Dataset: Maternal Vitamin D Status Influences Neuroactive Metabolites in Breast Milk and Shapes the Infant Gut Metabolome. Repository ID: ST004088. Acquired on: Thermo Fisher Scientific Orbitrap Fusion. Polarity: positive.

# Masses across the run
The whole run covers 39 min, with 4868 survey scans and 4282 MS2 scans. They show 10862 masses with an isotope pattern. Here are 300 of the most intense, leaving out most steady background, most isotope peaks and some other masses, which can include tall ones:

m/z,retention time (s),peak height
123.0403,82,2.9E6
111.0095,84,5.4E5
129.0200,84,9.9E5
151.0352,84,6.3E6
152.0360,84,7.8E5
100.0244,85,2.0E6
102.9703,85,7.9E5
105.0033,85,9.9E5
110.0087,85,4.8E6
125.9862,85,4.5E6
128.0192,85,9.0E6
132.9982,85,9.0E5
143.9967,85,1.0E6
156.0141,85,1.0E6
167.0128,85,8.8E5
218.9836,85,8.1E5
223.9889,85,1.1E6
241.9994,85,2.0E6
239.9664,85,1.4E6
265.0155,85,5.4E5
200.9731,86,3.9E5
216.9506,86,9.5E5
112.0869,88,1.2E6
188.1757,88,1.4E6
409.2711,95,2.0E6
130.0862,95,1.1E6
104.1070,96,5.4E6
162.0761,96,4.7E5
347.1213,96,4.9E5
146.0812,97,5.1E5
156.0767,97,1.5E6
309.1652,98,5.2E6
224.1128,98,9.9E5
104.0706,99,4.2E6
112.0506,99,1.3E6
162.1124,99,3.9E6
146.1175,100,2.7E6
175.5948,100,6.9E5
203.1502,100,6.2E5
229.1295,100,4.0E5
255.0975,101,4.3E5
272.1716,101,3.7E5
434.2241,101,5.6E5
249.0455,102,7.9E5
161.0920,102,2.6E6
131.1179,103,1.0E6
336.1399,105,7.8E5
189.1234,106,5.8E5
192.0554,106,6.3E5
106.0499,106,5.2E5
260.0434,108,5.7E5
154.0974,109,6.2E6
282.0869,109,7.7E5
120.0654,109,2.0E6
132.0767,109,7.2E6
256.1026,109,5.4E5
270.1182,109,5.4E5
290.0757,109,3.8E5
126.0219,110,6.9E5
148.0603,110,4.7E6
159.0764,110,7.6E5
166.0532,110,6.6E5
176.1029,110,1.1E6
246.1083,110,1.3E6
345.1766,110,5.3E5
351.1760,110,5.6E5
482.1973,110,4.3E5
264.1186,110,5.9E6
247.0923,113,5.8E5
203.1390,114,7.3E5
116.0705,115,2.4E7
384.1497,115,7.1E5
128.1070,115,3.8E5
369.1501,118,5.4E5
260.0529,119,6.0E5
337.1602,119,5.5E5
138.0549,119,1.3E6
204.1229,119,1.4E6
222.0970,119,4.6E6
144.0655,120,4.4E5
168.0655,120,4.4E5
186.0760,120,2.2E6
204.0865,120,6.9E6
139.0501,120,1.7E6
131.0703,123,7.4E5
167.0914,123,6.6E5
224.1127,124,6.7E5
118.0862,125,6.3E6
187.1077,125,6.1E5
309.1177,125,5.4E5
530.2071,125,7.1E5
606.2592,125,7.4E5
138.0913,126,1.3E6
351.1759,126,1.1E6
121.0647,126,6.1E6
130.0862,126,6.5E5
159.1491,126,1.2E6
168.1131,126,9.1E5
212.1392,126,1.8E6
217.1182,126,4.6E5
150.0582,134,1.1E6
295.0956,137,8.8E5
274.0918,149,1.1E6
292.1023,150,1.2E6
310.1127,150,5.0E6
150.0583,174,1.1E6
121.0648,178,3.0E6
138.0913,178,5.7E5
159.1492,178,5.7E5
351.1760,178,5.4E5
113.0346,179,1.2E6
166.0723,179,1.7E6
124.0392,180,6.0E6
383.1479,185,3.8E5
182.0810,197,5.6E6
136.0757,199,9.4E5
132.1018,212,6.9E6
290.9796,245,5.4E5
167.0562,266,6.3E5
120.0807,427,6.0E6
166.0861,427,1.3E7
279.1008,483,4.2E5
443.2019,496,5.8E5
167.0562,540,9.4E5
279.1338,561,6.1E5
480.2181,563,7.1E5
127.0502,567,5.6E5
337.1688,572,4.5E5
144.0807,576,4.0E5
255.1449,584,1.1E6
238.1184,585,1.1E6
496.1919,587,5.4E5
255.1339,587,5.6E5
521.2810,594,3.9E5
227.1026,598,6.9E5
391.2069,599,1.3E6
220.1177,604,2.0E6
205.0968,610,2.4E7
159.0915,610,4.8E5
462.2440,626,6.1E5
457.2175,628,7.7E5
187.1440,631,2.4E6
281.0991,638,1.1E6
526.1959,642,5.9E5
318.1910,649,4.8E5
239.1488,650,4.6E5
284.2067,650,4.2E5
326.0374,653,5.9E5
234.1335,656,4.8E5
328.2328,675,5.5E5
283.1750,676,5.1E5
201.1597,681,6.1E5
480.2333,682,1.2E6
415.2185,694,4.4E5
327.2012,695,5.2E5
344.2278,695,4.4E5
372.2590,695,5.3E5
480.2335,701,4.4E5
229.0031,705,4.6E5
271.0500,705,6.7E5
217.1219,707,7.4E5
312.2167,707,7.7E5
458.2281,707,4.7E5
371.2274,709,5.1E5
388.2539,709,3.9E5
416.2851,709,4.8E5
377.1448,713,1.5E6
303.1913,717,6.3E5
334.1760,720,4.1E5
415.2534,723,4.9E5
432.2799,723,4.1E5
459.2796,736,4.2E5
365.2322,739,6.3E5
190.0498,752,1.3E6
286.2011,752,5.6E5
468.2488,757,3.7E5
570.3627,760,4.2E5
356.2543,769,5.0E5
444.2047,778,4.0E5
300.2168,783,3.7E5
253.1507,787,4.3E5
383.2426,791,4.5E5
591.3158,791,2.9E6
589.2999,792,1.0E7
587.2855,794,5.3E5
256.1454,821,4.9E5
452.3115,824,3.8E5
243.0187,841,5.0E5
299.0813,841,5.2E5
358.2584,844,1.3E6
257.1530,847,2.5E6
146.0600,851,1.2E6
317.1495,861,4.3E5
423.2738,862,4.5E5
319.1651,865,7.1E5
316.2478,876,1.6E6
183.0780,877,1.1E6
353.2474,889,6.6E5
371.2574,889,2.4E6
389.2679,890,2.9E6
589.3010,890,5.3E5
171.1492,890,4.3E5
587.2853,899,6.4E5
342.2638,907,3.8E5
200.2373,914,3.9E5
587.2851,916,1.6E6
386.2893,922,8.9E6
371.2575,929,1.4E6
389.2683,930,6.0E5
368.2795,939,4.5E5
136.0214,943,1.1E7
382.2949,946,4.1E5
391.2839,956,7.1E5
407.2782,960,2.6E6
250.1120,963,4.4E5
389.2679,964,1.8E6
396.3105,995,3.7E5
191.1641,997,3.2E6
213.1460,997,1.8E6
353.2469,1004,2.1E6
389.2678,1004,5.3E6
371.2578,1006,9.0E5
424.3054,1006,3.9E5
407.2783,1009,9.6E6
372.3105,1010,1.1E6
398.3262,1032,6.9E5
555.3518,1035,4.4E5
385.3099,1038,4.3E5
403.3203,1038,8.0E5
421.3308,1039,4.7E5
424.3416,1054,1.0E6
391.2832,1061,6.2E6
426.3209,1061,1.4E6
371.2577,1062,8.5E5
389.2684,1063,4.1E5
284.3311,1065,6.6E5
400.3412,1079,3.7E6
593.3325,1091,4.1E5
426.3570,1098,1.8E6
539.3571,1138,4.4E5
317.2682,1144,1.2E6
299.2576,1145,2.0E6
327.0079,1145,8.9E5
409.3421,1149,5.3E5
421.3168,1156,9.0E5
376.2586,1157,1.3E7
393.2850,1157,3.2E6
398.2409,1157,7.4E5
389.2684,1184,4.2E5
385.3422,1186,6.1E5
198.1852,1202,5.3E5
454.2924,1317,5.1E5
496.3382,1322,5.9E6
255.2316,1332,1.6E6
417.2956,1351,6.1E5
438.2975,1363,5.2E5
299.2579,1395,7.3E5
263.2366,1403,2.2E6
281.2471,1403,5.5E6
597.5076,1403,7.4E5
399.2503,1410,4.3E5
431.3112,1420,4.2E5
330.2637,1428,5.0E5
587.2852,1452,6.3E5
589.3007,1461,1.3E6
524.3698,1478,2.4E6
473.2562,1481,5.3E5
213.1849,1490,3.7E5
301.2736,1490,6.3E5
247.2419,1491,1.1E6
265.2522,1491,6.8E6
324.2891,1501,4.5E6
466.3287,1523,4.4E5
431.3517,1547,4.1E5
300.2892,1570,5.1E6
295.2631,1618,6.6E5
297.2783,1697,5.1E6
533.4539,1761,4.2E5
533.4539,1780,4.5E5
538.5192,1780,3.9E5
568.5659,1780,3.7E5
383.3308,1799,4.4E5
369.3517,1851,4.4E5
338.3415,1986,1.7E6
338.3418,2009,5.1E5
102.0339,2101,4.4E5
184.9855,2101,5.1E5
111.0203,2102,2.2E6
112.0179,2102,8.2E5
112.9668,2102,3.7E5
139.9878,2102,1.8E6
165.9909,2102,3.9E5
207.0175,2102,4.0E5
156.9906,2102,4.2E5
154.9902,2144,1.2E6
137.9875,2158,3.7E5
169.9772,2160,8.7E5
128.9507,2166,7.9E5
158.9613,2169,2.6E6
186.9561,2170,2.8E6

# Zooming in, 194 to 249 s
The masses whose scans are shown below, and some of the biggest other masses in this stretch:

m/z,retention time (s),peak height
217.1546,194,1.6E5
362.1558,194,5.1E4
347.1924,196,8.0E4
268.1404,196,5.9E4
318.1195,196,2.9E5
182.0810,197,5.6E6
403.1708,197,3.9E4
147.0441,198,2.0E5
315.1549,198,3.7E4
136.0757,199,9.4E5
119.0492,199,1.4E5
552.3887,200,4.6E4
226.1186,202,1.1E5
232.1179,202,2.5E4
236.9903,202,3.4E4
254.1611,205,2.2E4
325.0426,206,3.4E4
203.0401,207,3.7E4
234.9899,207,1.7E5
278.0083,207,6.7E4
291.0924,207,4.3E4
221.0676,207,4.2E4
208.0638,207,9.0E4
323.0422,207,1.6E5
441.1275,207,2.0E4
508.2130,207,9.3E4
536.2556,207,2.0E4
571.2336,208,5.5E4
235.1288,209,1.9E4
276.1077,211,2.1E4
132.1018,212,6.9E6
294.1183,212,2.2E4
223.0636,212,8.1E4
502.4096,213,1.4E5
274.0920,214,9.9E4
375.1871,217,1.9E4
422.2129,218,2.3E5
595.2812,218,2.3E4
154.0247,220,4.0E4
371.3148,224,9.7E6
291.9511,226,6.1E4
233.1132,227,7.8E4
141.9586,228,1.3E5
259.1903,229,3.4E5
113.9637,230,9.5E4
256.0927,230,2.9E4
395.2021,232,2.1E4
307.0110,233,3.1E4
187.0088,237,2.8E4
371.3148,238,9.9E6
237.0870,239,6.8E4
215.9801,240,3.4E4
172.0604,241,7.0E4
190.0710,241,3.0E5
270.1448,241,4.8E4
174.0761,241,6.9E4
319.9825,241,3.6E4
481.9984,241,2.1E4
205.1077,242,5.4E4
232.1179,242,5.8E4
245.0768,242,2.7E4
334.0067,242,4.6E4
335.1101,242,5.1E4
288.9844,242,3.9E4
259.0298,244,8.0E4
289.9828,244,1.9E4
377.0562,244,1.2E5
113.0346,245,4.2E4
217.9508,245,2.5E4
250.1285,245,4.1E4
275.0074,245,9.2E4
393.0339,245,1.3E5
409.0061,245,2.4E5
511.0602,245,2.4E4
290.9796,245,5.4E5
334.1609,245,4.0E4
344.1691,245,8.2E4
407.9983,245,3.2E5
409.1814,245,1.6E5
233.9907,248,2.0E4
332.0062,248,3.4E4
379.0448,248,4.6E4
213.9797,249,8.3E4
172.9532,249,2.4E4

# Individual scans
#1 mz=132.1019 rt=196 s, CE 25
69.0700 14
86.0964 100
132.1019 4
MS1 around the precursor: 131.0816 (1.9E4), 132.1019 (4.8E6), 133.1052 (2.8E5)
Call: Tentatively Isoleucine, CCC(C)C(N)C(=O)O or a related isomer (C6H13NO2, [M+H]+). Estimated probability 0.53. Class: Carboxylic acids and derivatives.
Peak assignments:
  132.1019 C6H14NO2+ (precursor)
  86.0964 C5H12N+ (CH2O2 lost)
  69.0700 C5H9+ (CH5NO2 lost)

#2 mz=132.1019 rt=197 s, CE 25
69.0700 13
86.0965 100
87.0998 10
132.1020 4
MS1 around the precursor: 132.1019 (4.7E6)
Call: Tentatively Leucine, CC(C)CC(N)C(=O)O or a related isomer (C6H13NO2, [M+H]+). Estimated probability 0.56. Class: Carboxylic acids and derivatives.
Peak assignments:
  132.1020 C6H14NO2+ (precursor)
  86.0965 C5H12N+ (CH2O2 lost)
  69.0700 C5H9+ (CH5NO2 lost)

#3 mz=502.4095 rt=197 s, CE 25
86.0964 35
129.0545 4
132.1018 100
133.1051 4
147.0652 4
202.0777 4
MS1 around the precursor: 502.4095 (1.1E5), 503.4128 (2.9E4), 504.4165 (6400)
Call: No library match. Candidate ion formulas, none certain: C28H56NO6+, score 0.89. If C28H56NO6+: assigned ions: 147.0652 C6H11O4+, 132.1018 C6H14NO2+, 86.0964 C5H12N+.

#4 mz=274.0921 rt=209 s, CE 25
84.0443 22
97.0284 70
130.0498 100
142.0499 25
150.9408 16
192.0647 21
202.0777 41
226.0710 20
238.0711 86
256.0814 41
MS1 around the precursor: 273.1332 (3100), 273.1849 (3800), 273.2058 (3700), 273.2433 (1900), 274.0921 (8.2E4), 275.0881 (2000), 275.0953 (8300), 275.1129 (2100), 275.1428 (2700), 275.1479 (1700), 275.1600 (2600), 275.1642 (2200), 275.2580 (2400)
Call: Ion formula probably C11H16NO7+. Estimated probability 0.81.
Peak assignments:
  256.0814 C11H14NO6+ (H2O lost)
  238.0711 C11H12NO5+ (2 H2O lost)
  226.0710 C10H12NO5+ (CH4O2 lost)
  192.0647 C10H10NO3+
  142.0499 C6H8NO3+
  130.0498 C5H8NO3+
  97.0284 C5H5O2+
  84.0443 C4H6NO+

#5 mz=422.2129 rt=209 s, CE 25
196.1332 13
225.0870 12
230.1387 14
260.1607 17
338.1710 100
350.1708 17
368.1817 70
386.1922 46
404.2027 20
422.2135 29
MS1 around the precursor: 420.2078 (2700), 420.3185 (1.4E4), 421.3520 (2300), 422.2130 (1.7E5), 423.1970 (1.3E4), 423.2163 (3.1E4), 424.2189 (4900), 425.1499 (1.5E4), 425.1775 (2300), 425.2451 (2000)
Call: Ion formula probably C17H32N3O9+. Estimated probability 0.59.
Candidates for C17H31N3O9 [M+H]+, with the chance of each:
  0.07 CC(C)CC(NCC(=O)C(O)C(O)C(O)CO)C(=O)NC(CCC(N)=O)C(=O)O (in silico)
  0.03 CCC(C)C(NCC(=O)C(O)C(O)C(O)CO)C(=O)NC(CCC(N)=O)C(=O)O (in silico)
  0.90 something else
Peak assignments:
  422.2135 C17H32N3O9+ (precursor)
  404.2027 C17H30N3O8+ (H2O lost)
  386.1922 C17H28N3O7+ (2 H2O lost)
  368.1817 C17H26N3O6+ (3 H2O lost)
  350.1708 C17H24N3O5+
  338.1710 C16H24N3O5+
  260.1607 C11H22N3O4+
  230.1387 C11H20NO4+
  225.0870 C10H13N2O4+
  196.1332 C11H18NO2+

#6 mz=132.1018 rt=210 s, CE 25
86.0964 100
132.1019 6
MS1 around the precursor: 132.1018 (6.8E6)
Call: Tentatively Isoleucine, CCC(C)C(N)C(=O)O or a related isomer (C6H13NO2, [M+H]+). Estimated probability 0.53. Class: Carboxylic acids and derivatives.
Peak assignments:
  132.1019 C6H14NO2+ (precursor)
  86.0964 C5H12N+ (CH2O2 lost)

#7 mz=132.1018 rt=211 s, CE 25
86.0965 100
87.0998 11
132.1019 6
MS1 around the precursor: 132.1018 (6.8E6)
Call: Tentatively Leucine, CC(C)CC(N)C(=O)O or a related isomer (C6H13NO2, [M+H]+). Estimated probability 0.56. Class: Carboxylic acids and derivatives.
Peak assignments:
  132.1019 C6H14NO2+ (precursor)
  86.0965 C5H12N+ (CH2O2 lost)

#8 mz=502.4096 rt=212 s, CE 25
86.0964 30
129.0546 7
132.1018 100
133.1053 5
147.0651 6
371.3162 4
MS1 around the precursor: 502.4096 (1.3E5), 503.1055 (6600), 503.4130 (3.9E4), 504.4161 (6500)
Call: The ion is best explained as C28H56NO6+.
Peak assignments:
  147.0651 C6H11O4+
  129.0546 C6H9O3+

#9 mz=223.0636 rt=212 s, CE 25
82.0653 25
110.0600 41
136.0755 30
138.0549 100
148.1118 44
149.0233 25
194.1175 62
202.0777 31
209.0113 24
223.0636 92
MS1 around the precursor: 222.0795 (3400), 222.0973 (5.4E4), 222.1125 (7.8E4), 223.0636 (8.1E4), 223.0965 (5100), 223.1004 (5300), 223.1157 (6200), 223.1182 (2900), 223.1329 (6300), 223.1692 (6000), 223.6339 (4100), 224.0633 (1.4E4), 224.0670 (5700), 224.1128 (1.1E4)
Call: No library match. No formula scored well. By mass alone: 136.0755 C8H10NO+, 110.0600 C6H8NO+, 82.0653 C5H8N+. Often a marker: 136.0755 (tyrosine immonium); isomers are possible.

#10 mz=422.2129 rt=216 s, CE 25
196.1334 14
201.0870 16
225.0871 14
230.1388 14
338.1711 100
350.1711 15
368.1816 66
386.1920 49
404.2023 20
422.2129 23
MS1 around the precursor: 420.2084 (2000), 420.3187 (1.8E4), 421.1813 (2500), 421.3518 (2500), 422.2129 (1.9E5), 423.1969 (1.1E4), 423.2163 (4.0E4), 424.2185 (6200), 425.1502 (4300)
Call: Ion formula probably C17H32N3O9+. Estimated probability 0.59.
Candidates for C17H31N3O9 [M+H]+, with the chance of each:
  0.07 CC(C)CC(NCC(=O)C(O)C(O)C(O)CO)C(=O)NC(CCC(N)=O)C(=O)O (in silico)
  0.03 CCC(C)C(NCC(=O)C(O)C(O)C(O)CO)C(=O)NC(CCC(N)=O)C(=O)O (in silico)
  0.90 something else
Peak assignments:
  422.2129 C17H32N3O9+ (precursor)
  404.2023 C17H30N3O8+ (H2O lost)
  386.1920 C17H28N3O7+ (2 H2O lost)
  368.1816 C17H26N3O6+ (3 H2O lost)
  350.1711 C17H24N3O5+
  338.1711 C16H24N3O5+
  230.1388 C11H20NO4+
  225.0871 C10H13N2O4+
  201.0870 C8H13N2O4+
  196.1334 C11H18NO2+

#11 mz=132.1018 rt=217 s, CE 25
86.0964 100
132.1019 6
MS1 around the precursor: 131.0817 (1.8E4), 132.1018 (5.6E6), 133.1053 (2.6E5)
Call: C6H14NO2+; most likely C6H13NO2 as [M+H]+. No structure assigned. Estimated probability 0.99. Class: Carboxylic acids and derivatives.
Candidates for C6H13NO2 [M+H]+, with the chance of each:
  0.47 Leucine, CC(C)CC(N)C(=O)O
  0.12 Isoleucine, CCC(C)C(N)C(=O)O
  0.03 Norleucine, CCCCC(N)C(=O)O
  0.38 something else
Peak assignments:
  132.1019 C6H14NO2+ (precursor)
  86.0964 C5H12N+ (CH2O2 lost)

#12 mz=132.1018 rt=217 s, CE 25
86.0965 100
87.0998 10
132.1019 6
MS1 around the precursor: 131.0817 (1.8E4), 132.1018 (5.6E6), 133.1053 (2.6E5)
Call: Tentatively Leucine, CC(C)CC(N)C(=O)O or a related isomer (C6H13NO2, [M+H]+). Estimated probability 0.56. Class: Carboxylic acids and derivatives.
Peak assignments:
  132.1019 C6H14NO2+ (precursor)
  86.0965 C5H12N+ (CH2O2 lost)

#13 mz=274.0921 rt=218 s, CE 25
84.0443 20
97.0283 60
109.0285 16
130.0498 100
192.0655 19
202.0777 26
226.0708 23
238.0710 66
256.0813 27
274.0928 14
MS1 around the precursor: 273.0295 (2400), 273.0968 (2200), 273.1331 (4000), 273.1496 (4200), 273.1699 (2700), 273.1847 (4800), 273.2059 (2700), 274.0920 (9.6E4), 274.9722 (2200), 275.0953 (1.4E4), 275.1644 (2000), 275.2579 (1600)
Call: The ion is C11H16NO7+. Estimated probability 0.99. Class: Carboxylic acids and derivatives.
Candidates for C11H17NO8 [M+H-H2O]+, with the chance of each:
  0.12 N-Fructosyl pyroglutamate, O=C(O)C1CCC(=O)N1CC1(O)OC(CO)C(O)C1O
  0.07 O=C(O)C1CCC(=O)N1CC1(O)OCC(O)C(O)C1O
  0.04 O=C(CN1C(=O)CCC1C(=O)O)C(O)C(O)C(O)CO
  0.77 something else
Peak assignments:
  274.0928 C11H16NO7+ (precursor)
  256.0813 C11H14NO6+ (H2O lost)
  238.0710 C11H12NO5+ (2 H2O lost)
  226.0708 C10H12NO5+ (CH4O2 lost)
  192.0655 C10H10NO3+
  130.0498 C5H8NO3+
  109.0285 C6H5O2+
  97.0283 C5H5O2+
  84.0443 C4H6NO+

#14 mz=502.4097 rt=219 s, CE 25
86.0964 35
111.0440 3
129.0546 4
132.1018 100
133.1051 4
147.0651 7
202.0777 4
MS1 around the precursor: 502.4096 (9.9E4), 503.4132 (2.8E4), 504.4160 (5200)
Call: The ion is best explained as C28H56NO6+.
Peak assignments:
  147.0651 C6H11O4+

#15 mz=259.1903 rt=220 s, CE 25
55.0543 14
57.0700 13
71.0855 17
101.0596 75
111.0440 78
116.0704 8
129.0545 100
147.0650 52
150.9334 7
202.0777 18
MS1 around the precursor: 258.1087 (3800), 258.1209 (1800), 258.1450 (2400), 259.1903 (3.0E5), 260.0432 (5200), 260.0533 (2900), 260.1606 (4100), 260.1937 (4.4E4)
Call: [M+H]+ of C14H26O4; probably Mono(2-ethylhexyl) adipate, CCCCC(CC)COC(=O)CCCCC(=O)O or a near isomer. Estimated probability 0.81. Class: Fatty Acyls.
Candidates for C14H26O4 [M+H]+, with the chance of each:
  0.20 Mono(2-ethylhexyl) adipate, CCCCC(CC)COC(=O)CCCCC(=O)O
  0.04 Diisobutyl adipate, CC(C)COC(=O)CCCCC(=O)OCC(C)C
  0.76 something else
Peak assignments:
  147.0650 C6H11O4+
  129.0545 C6H9O3+
  111.0440 C6H7O2+
  101.0596 C5H9O2+
  71.0855 C5H11+
  57.0700 C4H9+
  55.0543 C4H7+

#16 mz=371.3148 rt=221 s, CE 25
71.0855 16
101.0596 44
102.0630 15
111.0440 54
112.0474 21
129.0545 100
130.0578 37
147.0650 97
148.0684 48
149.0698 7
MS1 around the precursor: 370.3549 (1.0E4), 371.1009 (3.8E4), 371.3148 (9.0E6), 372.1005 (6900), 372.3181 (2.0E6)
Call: Tentatively Di(2-ethylhexyl) adipate, CCCCC(CC)COC(=O)CCCCC(=O)OCC(CC)CCCC (C22H42O4, [M+H]+). Estimated probability 0.69. Class: Fatty Acyls.
Candidates for C22H42O4 [M+H]+, with the chance of each:
  0.69 Di(2-ethylhexyl) adipate, CCCCC(CC)COC(=O)CCCCC(=O)OCC(CC)CCCC
  0.31 something else
Peak assignments:
  147.0650 C6H11O4+
  129.0545 C6H9O3+
  111.0440 C6H7O2+
  101.0596 C5H9O2+
  71.0855 C5H11+

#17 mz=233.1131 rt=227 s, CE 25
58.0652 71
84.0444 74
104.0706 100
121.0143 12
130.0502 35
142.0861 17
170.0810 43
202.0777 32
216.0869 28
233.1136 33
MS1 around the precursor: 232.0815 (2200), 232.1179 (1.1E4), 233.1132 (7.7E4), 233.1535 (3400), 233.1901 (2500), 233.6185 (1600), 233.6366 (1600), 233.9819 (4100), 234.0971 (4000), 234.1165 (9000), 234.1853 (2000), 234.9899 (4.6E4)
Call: Likely gamma-Glutamyl-2-aminobutyric acid, CCC(NC(=O)CCC(N)C(=O)O)C(=O)O (C9H16N2O5, [M+H]+). Estimated probability 0.81. Class: Carboxylic acids and derivatives.
Candidates for C9H16N2O5 [M+H]+, with the chance of each:
  0.81 gamma-Glutamyl-2-aminobutyric acid, CCC(NC(=O)CCC(N)C(=O)O)C(=O)O
  0.19 something else
Peak assignments:
  233.1136 C9H17N2O5+ (precursor)
  216.0869 C9H14NO5+ (NH3 lost)
  170.0810 C8H12NO3+ (CH5NO2 lost)
  142.0861 C7H12NO2+ (C2H5NO3 lost)
  130.0502 C5H8NO3+
  104.0706 C4H10NO2+
  84.0444 C4H6NO+
  58.0652 C3H8N+

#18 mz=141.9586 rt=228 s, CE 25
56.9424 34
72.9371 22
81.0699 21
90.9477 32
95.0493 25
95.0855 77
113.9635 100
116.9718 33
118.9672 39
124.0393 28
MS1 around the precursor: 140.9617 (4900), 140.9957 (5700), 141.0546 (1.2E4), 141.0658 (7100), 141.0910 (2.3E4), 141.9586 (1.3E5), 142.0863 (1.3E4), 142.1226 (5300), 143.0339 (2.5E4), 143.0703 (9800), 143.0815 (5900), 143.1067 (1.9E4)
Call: Reads as inorganic or metal-containing ion. Estimated probability 0.80.

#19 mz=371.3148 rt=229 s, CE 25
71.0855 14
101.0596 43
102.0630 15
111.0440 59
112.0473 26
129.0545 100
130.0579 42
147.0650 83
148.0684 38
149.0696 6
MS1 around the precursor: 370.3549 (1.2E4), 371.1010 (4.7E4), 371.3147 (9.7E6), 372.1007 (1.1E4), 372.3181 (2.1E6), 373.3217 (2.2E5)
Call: Tentatively Di(2-ethylhexyl) adipate, CCCCC(CC)COC(=O)CCCCC(=O)OCC(CC)CCCC (C22H42O4, [M+H]+). Estimated probability 0.69. Class: Fatty Acyls.
Candidates for C22H42O4 [M+H]+, with the chance of each:
  0.69 Di(2-ethylhexyl) adipate, CCCCC(CC)COC(=O)CCCCC(=O)OCC(CC)CCCC
  0.31 something else
Peak assignments:
  147.0650 C6H11O4+
  129.0545 C6H9O3+
  111.0440 C6H7O2+
  101.0596 C5H9O2+
  71.0855 C5H11+

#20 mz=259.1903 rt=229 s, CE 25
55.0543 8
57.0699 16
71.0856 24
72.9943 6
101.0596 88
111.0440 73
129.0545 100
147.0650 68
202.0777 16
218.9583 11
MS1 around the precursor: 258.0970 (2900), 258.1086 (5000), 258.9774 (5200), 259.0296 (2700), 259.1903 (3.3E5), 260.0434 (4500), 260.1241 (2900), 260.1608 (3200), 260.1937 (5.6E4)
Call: [M+H]+ of C14H26O4; probably Mono(2-ethylhexyl) adipate, CCCCC(CC)COC(=O)CCCCC(=O)O or a near isomer. Estimated probability 0.82. Class: Fatty Acyls.
Candidates for C14H26O4 [M+H]+, with the chance of each:
  0.20 Mono(2-ethylhexyl) adipate, CCCCC(CC)COC(=O)CCCCC(=O)O
  0.04 Diisobutyl adipate, CC(C)COC(=O)CCCCC(=O)OCC(C)C
  0.76 something else
Peak assignments:
  147.0650 C6H11O4+
  129.0545 C6H9O3+
  111.0440 C6H7O2+
  101.0596 C5H9O2+
  71.0856 C5H11+
  57.0699 C4H9+
  55.0543 C4H7+

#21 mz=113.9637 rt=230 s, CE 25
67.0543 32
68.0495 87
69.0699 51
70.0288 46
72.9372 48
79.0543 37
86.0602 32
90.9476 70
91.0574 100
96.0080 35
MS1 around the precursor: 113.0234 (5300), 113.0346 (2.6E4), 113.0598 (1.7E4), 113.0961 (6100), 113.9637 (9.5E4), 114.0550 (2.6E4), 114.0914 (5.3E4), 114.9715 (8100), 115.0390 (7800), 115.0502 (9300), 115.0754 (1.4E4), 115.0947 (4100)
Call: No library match. No formula scored well.

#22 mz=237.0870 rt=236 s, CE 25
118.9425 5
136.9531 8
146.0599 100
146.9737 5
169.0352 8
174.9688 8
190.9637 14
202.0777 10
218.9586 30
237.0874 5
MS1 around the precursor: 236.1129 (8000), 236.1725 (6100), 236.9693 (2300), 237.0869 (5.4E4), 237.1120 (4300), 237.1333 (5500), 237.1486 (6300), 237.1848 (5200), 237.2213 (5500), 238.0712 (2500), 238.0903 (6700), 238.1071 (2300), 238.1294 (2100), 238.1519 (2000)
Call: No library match. Candidate ion formulas, none certain: C11H13N2O4+, score 0.43.

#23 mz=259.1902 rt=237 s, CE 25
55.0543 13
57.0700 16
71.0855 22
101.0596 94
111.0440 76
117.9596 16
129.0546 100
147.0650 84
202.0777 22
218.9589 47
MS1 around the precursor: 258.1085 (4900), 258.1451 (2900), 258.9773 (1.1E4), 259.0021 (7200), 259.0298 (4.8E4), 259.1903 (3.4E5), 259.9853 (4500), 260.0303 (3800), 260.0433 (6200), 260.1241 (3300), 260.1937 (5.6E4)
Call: [M+H]+ of C14H26O4; probably Mono(2-ethylhexyl) adipate, CCCCC(CC)COC(=O)CCCCC(=O)O or a near isomer. Estimated probability 0.80. Class: Fatty Acyls.
Candidates for C14H26O4 [M+H]+, with the chance of each:
  0.20 Mono(2-ethylhexyl) adipate, CCCCC(CC)COC(=O)CCCCC(=O)O
  0.04 Diisobutyl adipate, CC(C)COC(=O)CCCCC(=O)OCC(C)C
  0.76 something else
Peak assignments:
  147.0650 C6H11O4+
  129.0546 C6H9O3+
  111.0440 C6H7O2+
  101.0596 C5H9O2+
  71.0855 C5H11+
  57.0700 C4H9+
  55.0543 C4H7+

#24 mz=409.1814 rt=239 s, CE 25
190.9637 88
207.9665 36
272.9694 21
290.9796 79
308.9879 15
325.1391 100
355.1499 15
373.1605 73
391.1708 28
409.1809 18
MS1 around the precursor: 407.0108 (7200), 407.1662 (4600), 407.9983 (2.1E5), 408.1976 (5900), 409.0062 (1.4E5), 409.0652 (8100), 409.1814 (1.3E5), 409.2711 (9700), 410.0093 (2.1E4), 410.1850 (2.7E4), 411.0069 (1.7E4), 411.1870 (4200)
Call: C16H29N2O10+; most likely C16H28N2O10 as [M+H]+. No structure assigned. The spectrum may be mixed.

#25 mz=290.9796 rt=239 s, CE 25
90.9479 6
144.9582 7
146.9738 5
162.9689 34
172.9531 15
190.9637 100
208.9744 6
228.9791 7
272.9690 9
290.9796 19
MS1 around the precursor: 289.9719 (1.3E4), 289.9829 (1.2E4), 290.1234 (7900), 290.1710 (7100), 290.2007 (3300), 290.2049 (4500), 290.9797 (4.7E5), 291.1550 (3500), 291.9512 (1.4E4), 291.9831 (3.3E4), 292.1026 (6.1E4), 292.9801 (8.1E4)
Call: Reads as inorganic or metal-containing ion. Estimated probability 0.80.

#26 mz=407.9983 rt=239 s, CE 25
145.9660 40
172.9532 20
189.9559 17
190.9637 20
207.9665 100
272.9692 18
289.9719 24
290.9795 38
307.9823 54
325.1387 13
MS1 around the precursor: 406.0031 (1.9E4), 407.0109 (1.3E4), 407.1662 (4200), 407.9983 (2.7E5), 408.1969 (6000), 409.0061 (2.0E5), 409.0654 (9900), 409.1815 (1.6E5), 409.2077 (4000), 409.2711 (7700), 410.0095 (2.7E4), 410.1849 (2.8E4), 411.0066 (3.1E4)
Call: Reads as inorganic or metal-containing ion. Estimated probability 0.80.

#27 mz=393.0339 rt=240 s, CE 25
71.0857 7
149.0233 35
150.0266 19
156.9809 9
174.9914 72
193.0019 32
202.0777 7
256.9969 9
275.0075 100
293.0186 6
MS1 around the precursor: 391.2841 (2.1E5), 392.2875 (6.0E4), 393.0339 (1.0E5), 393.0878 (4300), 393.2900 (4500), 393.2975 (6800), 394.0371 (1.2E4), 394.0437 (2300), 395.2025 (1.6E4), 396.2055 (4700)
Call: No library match. Candidate ion formulas, none certain: C11H13N4O10S+, score 0.12. By mass alone: 71.0857 C5H11+.

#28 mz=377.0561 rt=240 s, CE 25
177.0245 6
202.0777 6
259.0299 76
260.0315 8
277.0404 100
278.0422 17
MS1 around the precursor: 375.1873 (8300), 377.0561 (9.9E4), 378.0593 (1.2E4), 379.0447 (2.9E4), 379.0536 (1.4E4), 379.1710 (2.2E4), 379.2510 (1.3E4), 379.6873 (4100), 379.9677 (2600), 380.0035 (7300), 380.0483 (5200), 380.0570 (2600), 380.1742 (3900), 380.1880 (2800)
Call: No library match. Candidate ion formulas, none certain: C14H18ClN2O6S+, score 0.12.

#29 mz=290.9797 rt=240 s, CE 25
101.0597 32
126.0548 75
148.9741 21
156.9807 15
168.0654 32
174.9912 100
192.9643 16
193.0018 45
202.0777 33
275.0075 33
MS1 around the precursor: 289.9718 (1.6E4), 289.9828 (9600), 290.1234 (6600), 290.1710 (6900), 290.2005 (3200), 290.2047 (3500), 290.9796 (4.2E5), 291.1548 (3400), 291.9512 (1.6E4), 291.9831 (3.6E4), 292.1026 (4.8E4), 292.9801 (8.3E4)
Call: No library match. No formula scored well. Mass differences fit H3PO4 to 193.0018.

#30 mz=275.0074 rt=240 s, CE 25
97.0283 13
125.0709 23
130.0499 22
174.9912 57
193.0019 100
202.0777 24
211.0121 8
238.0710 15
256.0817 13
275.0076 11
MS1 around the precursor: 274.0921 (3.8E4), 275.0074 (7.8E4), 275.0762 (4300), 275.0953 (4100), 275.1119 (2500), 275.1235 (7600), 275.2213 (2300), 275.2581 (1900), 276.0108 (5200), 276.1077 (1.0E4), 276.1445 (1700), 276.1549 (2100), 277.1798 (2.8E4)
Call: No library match. No formula scored well. By mass alone: 97.0283 C5H5O2+.

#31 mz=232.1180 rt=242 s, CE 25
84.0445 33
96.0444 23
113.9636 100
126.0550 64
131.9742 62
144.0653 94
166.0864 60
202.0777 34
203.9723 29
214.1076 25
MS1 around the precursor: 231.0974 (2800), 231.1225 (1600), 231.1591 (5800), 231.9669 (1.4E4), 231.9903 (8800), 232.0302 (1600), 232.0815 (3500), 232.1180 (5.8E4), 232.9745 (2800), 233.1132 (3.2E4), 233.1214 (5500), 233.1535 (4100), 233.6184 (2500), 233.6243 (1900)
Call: Ion formula probably C10H18NO5+. Estimated probability 0.76.
Candidates for C10H19NO6 [M+H-H2O]+, with the chance of each:
  0.39 CCCC(=O)NC1C(O)OC(CO)C(O)C1O
  0.06 CCCC(=O)NC(C=O)C(O)C(O)C(O)CO
  0.03 CC(C)C(=O)NC1C(O)OC(CO)C(O)C1O (in silico)
  0.52 something else
Peak assignments:
  214.1076 C10H16NO4+ (H2O lost)
  166.0864 C9H12NO2+
  144.0653 C6H10NO3+ (C4H8O2 lost)
  126.0550 C6H8NO2+
  96.0444 C5H6NO+
  84.0445 C4H6NO+

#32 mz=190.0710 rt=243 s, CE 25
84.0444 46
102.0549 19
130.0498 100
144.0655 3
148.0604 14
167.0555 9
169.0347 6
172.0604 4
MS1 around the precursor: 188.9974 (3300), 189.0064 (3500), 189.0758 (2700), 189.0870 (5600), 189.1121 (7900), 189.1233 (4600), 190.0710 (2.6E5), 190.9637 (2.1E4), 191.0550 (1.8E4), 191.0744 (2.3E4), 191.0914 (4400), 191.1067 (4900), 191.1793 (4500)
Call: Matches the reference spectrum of N-acetyl-dl-glutamic acid. Formula C7H11NO5, ion [M+H]+, structure CC(=O)NC(CCC(=O)O)C(=O)O. Class: Carboxylic acids and derivatives.
Peak assignments:
  172.0604 C7H10NO4+ (H2O lost)
  148.0604 C5H10NO4+ (C2H2O lost)
  144.0655 C6H10NO3+ (CH2O2 lost)
  130.0498 C5H8NO3+ from *CC(NC(C)=O)C(=O)O
  102.0549 C4H8NO2+ (C3H4O3 lost)
  84.0444 C4H6NO+

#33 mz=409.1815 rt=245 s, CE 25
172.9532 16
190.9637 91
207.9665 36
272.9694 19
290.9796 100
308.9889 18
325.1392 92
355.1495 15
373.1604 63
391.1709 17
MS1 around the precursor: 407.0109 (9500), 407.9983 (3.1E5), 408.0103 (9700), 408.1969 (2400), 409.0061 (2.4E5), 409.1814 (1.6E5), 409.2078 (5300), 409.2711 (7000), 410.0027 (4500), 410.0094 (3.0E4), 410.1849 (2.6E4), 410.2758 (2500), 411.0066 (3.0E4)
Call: C16H29N2O10+; most likely C16H28N2O10 as [M+H]+. No structure assigned. Much of the strong signal is not assigned to this ion. The spectrum may be mixed.

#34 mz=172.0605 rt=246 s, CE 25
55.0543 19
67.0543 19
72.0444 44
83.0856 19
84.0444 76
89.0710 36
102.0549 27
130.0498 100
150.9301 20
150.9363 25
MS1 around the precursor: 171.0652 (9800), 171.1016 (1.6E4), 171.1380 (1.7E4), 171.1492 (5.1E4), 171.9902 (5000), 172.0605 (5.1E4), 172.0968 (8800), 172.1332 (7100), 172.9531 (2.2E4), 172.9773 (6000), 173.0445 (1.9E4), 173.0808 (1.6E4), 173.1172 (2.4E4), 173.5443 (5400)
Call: The ion is C7H10NO4+. Estimated probability 0.99.
Peak assignments:
  130.0498 C5H8NO3+ (C2H2O lost)
  102.0549 C4H8NO2+ (C3H2O2 lost)
  84.0444 C4H6NO+ (C3H4O3 lost)
  72.0444 C3H6NO+
  67.0543 C5H7+
  55.0543 C4H7+

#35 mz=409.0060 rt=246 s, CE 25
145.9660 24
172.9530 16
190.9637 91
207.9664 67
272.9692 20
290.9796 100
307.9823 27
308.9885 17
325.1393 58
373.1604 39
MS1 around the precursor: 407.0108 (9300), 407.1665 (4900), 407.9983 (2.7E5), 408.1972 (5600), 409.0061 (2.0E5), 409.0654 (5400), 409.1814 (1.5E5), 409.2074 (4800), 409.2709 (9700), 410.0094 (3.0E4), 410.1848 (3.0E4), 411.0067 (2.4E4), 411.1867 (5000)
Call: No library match. No formula scored well.

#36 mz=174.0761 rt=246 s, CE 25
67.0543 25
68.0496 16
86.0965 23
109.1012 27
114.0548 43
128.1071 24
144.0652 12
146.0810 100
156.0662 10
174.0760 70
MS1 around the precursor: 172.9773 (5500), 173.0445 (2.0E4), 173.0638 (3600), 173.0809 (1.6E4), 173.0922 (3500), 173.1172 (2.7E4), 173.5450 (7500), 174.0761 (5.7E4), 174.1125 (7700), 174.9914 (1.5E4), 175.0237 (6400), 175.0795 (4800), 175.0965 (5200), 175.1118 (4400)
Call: Ion formula probably C7H12NO4+. Estimated probability 0.89.
Peak assignments:
  174.0760 C7H12NO4+ (precursor)
  156.0662 C7H10NO3+ (H2O lost)
  146.0810 C6H12NO3+ (CO lost)
  144.0652 C6H10NO3+ (CH2O lost)
  114.0548 C5H8NO2+ (C2H4O2 lost)
  86.0965 C5H12N+ (C2O4 lost)
  68.0496 C4H6N+
  67.0543 C5H7+

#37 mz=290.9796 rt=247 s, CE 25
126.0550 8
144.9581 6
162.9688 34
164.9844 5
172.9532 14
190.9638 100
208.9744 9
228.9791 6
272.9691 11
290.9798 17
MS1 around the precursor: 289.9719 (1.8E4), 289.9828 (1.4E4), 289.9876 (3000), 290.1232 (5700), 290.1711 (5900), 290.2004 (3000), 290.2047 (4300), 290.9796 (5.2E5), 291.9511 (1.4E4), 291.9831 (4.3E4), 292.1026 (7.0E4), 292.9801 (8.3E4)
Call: Reads as inorganic or metal-containing ion. Estimated probability 0.80.

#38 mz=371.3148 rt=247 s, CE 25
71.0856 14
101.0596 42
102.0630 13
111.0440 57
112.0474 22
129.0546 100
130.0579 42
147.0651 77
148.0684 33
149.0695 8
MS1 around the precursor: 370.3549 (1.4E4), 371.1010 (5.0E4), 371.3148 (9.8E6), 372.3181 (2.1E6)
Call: Tentatively Di(2-ethylhexyl) adipate, CCCCC(CC)COC(=O)CCCCC(=O)OCC(CC)CCCC (C22H42O4, [M+H]+). Estimated probability 0.69. Class: Fatty Acyls.
Candidates for C22H42O4 [M+H]+, with the chance of each:
  0.69 Di(2-ethylhexyl) adipate, CCCCC(CC)COC(=O)CCCCC(=O)OCC(CC)CCCC
  0.31 something else
Peak assignments:
  147.0651 C6H11O4+
  129.0546 C6H9O3+
  111.0440 C6H7O2+
  101.0596 C5H9O2+
  71.0856 C5H11+

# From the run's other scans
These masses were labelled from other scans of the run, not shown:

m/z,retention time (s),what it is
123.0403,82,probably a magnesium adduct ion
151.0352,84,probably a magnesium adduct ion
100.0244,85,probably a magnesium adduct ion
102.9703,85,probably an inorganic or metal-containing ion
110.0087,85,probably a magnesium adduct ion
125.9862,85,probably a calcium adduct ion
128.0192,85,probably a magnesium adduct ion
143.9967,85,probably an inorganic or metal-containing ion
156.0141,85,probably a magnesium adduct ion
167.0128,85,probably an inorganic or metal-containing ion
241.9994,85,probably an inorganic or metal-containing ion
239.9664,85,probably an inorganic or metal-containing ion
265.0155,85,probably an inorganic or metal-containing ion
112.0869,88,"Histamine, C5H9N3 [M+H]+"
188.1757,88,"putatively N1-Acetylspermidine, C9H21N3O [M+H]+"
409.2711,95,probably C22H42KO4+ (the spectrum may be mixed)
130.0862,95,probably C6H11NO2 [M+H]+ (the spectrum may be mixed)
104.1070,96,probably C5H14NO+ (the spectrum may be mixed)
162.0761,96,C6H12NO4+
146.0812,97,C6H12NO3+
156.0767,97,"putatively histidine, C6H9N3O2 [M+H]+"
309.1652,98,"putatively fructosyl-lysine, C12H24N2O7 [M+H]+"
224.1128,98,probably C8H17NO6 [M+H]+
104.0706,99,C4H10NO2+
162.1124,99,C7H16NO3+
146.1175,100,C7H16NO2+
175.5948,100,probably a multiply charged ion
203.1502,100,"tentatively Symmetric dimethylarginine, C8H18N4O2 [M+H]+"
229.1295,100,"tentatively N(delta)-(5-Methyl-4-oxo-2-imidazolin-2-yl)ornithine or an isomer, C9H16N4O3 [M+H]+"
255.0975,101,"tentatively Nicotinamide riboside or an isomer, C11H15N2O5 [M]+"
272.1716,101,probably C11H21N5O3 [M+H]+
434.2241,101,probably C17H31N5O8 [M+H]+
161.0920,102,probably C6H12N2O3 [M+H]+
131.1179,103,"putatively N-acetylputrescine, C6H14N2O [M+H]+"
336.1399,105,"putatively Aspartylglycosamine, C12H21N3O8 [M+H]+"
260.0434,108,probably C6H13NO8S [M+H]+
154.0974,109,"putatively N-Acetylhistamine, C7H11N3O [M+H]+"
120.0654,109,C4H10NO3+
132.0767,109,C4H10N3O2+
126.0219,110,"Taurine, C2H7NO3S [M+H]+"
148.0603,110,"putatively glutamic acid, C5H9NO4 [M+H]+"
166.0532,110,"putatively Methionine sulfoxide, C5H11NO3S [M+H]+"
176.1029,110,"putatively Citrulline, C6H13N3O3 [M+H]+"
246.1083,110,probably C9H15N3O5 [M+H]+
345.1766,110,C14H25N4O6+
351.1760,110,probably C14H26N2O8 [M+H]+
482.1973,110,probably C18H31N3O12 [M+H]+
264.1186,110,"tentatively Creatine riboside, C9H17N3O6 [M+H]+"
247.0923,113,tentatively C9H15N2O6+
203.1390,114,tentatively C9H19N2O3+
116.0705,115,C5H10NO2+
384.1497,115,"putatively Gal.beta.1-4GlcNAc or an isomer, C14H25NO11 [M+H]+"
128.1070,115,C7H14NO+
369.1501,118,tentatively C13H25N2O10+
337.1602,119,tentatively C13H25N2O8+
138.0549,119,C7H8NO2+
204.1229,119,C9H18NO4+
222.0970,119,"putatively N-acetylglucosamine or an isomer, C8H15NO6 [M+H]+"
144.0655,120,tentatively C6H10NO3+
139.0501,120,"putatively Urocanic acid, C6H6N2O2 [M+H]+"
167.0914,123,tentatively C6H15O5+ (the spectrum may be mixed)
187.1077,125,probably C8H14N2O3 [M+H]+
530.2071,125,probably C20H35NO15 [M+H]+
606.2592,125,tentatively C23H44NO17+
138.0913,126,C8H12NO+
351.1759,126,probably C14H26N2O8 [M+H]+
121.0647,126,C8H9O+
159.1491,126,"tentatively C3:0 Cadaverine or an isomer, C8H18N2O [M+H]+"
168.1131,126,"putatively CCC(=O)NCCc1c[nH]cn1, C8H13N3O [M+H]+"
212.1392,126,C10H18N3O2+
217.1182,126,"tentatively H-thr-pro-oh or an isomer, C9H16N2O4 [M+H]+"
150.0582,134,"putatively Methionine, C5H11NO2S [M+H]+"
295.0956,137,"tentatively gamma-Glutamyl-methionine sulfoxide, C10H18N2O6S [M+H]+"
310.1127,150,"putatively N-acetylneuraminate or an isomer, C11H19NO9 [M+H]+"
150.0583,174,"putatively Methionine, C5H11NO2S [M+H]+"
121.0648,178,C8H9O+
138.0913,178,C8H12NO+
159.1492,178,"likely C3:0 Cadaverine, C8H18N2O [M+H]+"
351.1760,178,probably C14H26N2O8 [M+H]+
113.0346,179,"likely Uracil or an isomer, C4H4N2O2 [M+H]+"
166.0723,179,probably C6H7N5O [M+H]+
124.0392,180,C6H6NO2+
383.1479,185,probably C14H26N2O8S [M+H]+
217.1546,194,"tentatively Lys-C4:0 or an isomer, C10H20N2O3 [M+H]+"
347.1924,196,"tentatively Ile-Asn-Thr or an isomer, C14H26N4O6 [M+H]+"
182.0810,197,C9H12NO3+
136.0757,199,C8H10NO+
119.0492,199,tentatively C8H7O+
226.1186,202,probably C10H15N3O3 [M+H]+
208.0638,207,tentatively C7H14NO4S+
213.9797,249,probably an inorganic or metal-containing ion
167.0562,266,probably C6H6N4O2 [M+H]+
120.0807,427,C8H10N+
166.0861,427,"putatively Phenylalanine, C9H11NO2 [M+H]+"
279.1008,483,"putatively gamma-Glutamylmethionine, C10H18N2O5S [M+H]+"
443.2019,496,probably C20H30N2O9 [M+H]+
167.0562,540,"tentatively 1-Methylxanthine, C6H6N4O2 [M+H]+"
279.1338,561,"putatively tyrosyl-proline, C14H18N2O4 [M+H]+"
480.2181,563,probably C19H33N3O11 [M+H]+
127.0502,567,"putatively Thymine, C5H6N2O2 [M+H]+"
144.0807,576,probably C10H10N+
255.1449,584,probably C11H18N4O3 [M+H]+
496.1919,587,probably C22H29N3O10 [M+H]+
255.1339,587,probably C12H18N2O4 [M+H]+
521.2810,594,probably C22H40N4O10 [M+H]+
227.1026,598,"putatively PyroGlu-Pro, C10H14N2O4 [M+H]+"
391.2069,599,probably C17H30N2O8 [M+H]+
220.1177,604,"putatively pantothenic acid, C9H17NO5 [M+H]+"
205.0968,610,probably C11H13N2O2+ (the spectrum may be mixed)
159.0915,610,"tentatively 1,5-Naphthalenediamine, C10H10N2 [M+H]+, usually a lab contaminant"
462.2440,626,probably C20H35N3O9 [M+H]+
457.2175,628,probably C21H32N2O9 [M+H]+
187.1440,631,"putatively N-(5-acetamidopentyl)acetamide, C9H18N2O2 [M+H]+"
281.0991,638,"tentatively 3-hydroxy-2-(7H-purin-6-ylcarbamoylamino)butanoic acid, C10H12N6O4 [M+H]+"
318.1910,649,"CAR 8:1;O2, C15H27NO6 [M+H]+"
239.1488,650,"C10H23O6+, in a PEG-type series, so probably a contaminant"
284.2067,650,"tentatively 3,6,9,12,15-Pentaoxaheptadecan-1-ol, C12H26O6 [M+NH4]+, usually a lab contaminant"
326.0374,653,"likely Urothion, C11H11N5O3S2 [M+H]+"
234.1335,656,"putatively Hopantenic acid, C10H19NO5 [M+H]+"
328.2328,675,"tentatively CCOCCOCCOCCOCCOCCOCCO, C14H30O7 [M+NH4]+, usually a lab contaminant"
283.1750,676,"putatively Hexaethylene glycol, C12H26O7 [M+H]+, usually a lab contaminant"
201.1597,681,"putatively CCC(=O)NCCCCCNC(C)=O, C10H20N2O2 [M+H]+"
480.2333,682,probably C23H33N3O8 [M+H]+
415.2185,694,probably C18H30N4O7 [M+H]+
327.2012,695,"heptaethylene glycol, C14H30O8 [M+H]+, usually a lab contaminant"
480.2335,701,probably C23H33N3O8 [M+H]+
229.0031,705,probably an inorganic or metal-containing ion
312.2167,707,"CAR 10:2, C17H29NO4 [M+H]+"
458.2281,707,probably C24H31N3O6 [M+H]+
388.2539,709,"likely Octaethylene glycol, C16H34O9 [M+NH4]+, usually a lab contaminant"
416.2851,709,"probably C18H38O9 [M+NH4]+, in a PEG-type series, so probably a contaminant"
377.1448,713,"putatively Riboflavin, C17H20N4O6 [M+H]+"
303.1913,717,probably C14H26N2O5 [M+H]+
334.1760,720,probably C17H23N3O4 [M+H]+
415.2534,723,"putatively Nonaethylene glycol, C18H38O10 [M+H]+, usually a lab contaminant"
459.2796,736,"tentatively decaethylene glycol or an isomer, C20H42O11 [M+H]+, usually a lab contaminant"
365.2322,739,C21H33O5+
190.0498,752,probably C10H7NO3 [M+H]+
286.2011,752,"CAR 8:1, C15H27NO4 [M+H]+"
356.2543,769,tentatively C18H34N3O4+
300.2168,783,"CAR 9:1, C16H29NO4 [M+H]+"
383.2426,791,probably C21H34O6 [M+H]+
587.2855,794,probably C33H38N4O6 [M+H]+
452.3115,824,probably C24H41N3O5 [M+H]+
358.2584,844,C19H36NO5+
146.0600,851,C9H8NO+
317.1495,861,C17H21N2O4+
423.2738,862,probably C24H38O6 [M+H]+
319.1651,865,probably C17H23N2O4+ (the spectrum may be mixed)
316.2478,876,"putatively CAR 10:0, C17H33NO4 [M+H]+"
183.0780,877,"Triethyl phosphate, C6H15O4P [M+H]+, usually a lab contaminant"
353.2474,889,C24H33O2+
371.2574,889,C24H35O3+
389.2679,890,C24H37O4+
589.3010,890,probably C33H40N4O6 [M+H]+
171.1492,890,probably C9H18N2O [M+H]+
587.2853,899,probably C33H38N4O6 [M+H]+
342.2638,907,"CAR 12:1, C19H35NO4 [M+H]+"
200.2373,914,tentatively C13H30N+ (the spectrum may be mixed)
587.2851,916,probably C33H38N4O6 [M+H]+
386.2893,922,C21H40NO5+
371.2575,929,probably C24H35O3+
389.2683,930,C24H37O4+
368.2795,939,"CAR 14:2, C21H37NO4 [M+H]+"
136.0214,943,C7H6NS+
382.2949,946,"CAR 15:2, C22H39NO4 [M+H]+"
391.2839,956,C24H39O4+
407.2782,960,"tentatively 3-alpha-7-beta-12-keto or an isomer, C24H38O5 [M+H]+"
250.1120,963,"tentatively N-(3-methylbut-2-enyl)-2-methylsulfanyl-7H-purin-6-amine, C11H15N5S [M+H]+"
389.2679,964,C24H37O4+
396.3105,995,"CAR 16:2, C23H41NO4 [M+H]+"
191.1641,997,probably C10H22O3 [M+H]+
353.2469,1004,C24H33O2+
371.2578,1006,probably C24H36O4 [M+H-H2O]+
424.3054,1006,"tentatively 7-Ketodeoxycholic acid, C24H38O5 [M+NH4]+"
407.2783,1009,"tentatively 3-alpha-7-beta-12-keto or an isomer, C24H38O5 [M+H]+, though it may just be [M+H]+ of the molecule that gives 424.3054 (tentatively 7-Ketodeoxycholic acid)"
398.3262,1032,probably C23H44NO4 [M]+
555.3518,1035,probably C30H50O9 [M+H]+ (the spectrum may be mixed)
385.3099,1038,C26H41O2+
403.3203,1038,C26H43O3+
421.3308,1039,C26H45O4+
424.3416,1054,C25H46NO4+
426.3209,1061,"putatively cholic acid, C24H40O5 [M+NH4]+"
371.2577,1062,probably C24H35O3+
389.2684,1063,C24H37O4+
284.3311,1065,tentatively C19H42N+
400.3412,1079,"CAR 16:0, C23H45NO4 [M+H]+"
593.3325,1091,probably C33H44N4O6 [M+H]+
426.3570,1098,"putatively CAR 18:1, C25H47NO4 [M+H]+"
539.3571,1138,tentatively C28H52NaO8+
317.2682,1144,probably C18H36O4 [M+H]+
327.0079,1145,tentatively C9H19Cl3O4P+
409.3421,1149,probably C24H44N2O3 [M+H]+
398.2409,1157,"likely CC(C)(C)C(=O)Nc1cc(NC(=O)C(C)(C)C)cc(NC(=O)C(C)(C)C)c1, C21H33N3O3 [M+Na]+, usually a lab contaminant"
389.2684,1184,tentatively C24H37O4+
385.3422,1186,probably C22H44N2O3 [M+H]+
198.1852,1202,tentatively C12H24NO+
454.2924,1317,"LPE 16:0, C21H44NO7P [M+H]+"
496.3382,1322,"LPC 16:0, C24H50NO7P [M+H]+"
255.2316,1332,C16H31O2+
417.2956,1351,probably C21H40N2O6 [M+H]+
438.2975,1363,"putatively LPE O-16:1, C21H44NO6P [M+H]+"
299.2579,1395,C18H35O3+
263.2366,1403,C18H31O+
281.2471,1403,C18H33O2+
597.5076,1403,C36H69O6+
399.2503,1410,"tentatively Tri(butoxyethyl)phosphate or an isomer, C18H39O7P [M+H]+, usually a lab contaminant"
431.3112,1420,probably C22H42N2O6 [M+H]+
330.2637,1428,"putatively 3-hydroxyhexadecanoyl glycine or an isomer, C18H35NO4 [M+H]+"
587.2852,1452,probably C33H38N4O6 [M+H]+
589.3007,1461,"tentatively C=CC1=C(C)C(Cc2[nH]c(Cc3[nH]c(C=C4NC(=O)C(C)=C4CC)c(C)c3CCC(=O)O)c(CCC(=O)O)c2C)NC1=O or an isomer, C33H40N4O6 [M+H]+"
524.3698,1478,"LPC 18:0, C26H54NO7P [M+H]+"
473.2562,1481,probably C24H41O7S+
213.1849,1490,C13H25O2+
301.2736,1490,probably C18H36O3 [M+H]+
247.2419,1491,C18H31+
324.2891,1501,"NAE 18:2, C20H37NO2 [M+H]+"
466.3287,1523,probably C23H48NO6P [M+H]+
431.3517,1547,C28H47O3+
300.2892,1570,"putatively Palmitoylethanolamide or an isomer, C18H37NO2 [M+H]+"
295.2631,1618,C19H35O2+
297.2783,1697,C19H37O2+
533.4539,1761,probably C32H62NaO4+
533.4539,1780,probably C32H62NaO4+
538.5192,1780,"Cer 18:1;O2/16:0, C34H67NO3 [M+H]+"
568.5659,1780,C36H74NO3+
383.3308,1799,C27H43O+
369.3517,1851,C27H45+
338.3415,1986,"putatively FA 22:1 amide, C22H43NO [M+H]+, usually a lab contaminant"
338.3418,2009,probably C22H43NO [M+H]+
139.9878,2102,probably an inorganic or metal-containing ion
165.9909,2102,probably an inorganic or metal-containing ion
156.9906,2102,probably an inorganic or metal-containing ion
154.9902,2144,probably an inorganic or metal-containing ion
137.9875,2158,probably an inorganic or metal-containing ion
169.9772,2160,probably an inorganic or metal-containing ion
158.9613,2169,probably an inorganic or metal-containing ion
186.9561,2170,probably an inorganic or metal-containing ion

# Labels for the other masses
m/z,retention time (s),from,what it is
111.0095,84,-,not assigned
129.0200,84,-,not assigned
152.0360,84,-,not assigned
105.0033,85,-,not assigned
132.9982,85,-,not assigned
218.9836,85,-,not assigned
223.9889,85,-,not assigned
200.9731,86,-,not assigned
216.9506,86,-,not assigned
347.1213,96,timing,probably [M+K]+ of the molecule that gives 309.1652 (putatively fructosyl-lysine)
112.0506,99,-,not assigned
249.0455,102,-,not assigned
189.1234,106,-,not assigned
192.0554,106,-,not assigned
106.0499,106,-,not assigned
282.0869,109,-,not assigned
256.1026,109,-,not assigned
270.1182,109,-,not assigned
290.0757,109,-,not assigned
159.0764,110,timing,probably [M+H-NH3]+ of the molecule that gives 176.1029 (putatively Citrulline)
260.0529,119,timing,probably [M+K]+ of the molecule that gives 222.0970 (putatively N-acetylglucosamine or an isomer)
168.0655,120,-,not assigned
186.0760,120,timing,probably [M+H-2H2O]+ of the molecule that gives 222.0970 (putatively N-acetylglucosamine or an isomer)
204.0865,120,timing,probably [M+H-H2O]+ of the molecule that gives 222.0970 (putatively N-acetylglucosamine or an isomer)
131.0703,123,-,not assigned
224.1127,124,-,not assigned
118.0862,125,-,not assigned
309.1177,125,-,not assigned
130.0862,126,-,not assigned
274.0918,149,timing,probably [M+H-2H2O]+ of the molecule that gives 310.1127 (putatively N-acetylneuraminate or an isomer)
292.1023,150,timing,probably [M+H-H2O]+ of the molecule that gives 310.1127 (putatively N-acetylneuraminate or an isomer)
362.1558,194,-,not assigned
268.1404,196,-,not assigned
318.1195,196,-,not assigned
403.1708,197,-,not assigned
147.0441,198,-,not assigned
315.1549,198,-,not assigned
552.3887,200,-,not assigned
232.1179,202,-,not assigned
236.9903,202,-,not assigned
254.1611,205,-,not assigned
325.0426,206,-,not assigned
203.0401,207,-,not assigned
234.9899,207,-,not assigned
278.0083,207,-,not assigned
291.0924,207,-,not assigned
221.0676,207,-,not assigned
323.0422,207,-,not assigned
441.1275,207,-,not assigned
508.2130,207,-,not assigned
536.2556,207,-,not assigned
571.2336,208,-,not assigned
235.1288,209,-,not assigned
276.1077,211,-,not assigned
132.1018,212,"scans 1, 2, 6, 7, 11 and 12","tentatively Isoleucine or an isomer, C6H13NO2 [M+H]+"
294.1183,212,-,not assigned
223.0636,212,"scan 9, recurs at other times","not assigned (perhaps background, or a peak's tail)"
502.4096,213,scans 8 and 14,C28H56NO6+
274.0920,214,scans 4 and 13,tentatively C11H16NO7+
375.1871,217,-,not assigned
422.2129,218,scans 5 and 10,tentatively C17H32N3O9+
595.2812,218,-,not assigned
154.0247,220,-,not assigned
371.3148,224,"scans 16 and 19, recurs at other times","tentatively Di(2-ethylhexyl) adipate, C22H42O4 [M+H]+, usually a lab contaminant (perhaps background, or a peak's tail)"
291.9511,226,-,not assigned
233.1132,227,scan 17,"likely gamma-Glutamyl-2-aminobutyric acid, C9H16N2O5 [M+H]+"
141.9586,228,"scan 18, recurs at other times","probably an inorganic or metal-containing ion (perhaps background, or a peak's tail)"
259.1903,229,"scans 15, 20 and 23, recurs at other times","likely Mono(2-ethylhexyl) adipate or an isomer, C14H26O4 [M+H]+, usually a lab contaminant (perhaps background, or a peak's tail)"
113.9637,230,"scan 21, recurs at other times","not assigned (perhaps background, or a peak's tail)"
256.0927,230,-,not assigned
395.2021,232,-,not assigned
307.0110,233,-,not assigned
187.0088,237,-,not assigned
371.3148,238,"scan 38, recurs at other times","tentatively Di(2-ethylhexyl) adipate, C22H42O4 [M+H]+, usually a lab contaminant (perhaps background, or a peak's tail)"
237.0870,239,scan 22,not assigned
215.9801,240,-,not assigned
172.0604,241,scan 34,C7H10NO4+
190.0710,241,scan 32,"putatively N-acetyl-dl-glutamic acid, C7H11NO5 [M+H]+"
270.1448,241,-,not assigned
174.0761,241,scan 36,tentatively C7H12NO4+
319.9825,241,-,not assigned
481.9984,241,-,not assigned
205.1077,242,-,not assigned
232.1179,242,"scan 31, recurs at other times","tentatively C10H18NO5+ (perhaps background, or a peak's tail)"
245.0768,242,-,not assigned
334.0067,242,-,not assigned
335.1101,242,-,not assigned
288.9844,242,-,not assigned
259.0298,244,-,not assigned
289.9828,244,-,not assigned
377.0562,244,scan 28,not assigned
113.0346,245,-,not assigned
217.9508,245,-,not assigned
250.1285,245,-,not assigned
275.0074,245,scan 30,not assigned
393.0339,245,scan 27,not assigned
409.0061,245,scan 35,not assigned
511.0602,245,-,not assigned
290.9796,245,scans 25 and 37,probably an inorganic or metal-containing ion
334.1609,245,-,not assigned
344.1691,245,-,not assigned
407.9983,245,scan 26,probably an inorganic or metal-containing ion
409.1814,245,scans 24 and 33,probably C16H28N2O10 [M+H]+ (the spectrum may be mixed)
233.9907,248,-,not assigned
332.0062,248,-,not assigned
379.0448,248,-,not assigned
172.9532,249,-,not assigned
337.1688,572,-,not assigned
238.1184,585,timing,probably [M+H-NH3]+ of the molecule that gives 255.1449 (C11H18N4O3)
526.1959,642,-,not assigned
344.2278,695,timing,"probably [M+NH4]+ of the molecule that gives 327.2012 (heptaethylene glycol), usually a lab contaminant"
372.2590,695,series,"likely a PEG-type polymer or detergent, one of a series with steps of C2H4O"
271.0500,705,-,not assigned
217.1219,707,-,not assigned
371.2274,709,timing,"probably [M+H]+ of the molecule that gives 388.2539 (likely Octaethylene glycol), usually a lab contaminant"
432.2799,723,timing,"probably [M+NH4]+ of the molecule that gives 415.2534 (putatively Nonaethylene glycol), usually a lab contaminant"
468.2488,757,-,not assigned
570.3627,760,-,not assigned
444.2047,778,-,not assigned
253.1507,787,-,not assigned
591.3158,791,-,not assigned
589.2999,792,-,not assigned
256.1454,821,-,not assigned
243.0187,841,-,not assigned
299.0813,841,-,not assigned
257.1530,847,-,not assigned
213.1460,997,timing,probably [M+Na]+ of the molecule that gives 191.1641 (C10H22O3)
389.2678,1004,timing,probably [M+H-H2O]+ of the molecule that gives 424.3054 (tentatively 7-Ketodeoxycholic acid)
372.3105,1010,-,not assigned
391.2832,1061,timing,probably [M+H-H2O]+ of the molecule that gives 426.3209 (putatively cholic acid)
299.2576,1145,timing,probably [M+H-H2O]+ of the molecule that gives 317.2682 (C18H36O4)
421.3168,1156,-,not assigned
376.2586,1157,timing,"probably [M+H]+ of the molecule that gives 398.2409 (C21H33N3O3), usually a lab contaminant"
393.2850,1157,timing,"probably [M+NH4]+ of the molecule that gives 398.2409 (C21H33N3O3), usually a lab contaminant"
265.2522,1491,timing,probably [M+H-2H2O]+ of the molecule that gives 301.2736 (C18H36O3)
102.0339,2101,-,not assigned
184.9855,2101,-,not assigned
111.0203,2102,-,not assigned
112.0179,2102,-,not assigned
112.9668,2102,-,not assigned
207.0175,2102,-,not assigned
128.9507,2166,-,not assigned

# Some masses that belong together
- At 98 s, 2 masses probably come from one molecule, putatively fructosyl-lysine (C12H24N2O7): 309.1652 [M+H]+ and 347.1213 [M+K]+.
- At 110 s, 2 masses probably come from one molecule, putatively Citrulline (C6H13N3O3): 176.1029 [M+H]+ and 159.0764 [M+H-NH3]+.
- At 119 s, 4 masses probably come from one molecule, putatively N-acetylglucosamine or an isomer (C8H15NO6): 222.0970 [M+H]+, 260.0529 [M+K]+, 204.0865 [M+H-H2O]+ and 186.0760 [M+H-2H2O]+.
- At 150 s, 3 masses probably come from one molecule, putatively N-acetylneuraminate or an isomer (C11H19NO9): 310.1127 [M+H]+, 292.1023 [M+H-H2O]+ and 274.0918 [M+H-2H2O]+.
- At 584 s, 2 masses probably come from one molecule, C11H18N4O3: 255.1449 [M+H]+ and 238.1184 [M+H-NH3]+.
- At 695 s, 2 masses probably come from one molecule, heptaethylene glycol (C14H30O8), usually a lab contaminant: 327.2012 [M+H]+ and 344.2278 [M+NH4]+.
- At 709 s, 2 masses probably come from one molecule, likely Octaethylene glycol (C16H34O9), usually a lab contaminant: 388.2539 [M+NH4]+ and 371.2274 [M+H]+.
- At 723 s, 2 masses probably come from one molecule, putatively Nonaethylene glycol (C18H38O10), usually a lab contaminant: 415.2534 [M+H]+ and 432.2799 [M+NH4]+.
- At 997 s, 2 masses probably come from one molecule, C10H22O3: 191.1641 [M+H]+ and 213.1460 [M+Na]+.
- At 1006 s, 2 masses probably come from one molecule, tentatively 7-Ketodeoxycholic acid (C24H38O5): 424.3054 [M+NH4]+ and 389.2678 [M+H-H2O]+.
- At 1061 s, 2 masses probably come from one molecule, putatively cholic acid (C24H40O5): 426.3209 [M+NH4]+ and 391.2832 [M+H-H2O]+.
- At 1144 s, 2 masses probably come from one molecule, C18H36O4: 317.2682 [M+H]+ and 299.2576 [M+H-H2O]+.
- At 1157 s, 3 masses probably come from one molecule, likely CC(C)(C)C(=O)Nc1cc(NC(=O)C(C)(C)C)cc(NC(=O)C(C)(C)C)c1 (C21H33N3O3), usually a lab contaminant: 398.2409 [M+Na]+, 376.2586 [M+H]+ and 393.2850 [M+NH4]+.
- At 1490 s, 2 masses probably come from one molecule, C18H36O3: 301.2736 [M+H]+ and 265.2522 [M+H-2H2O]+.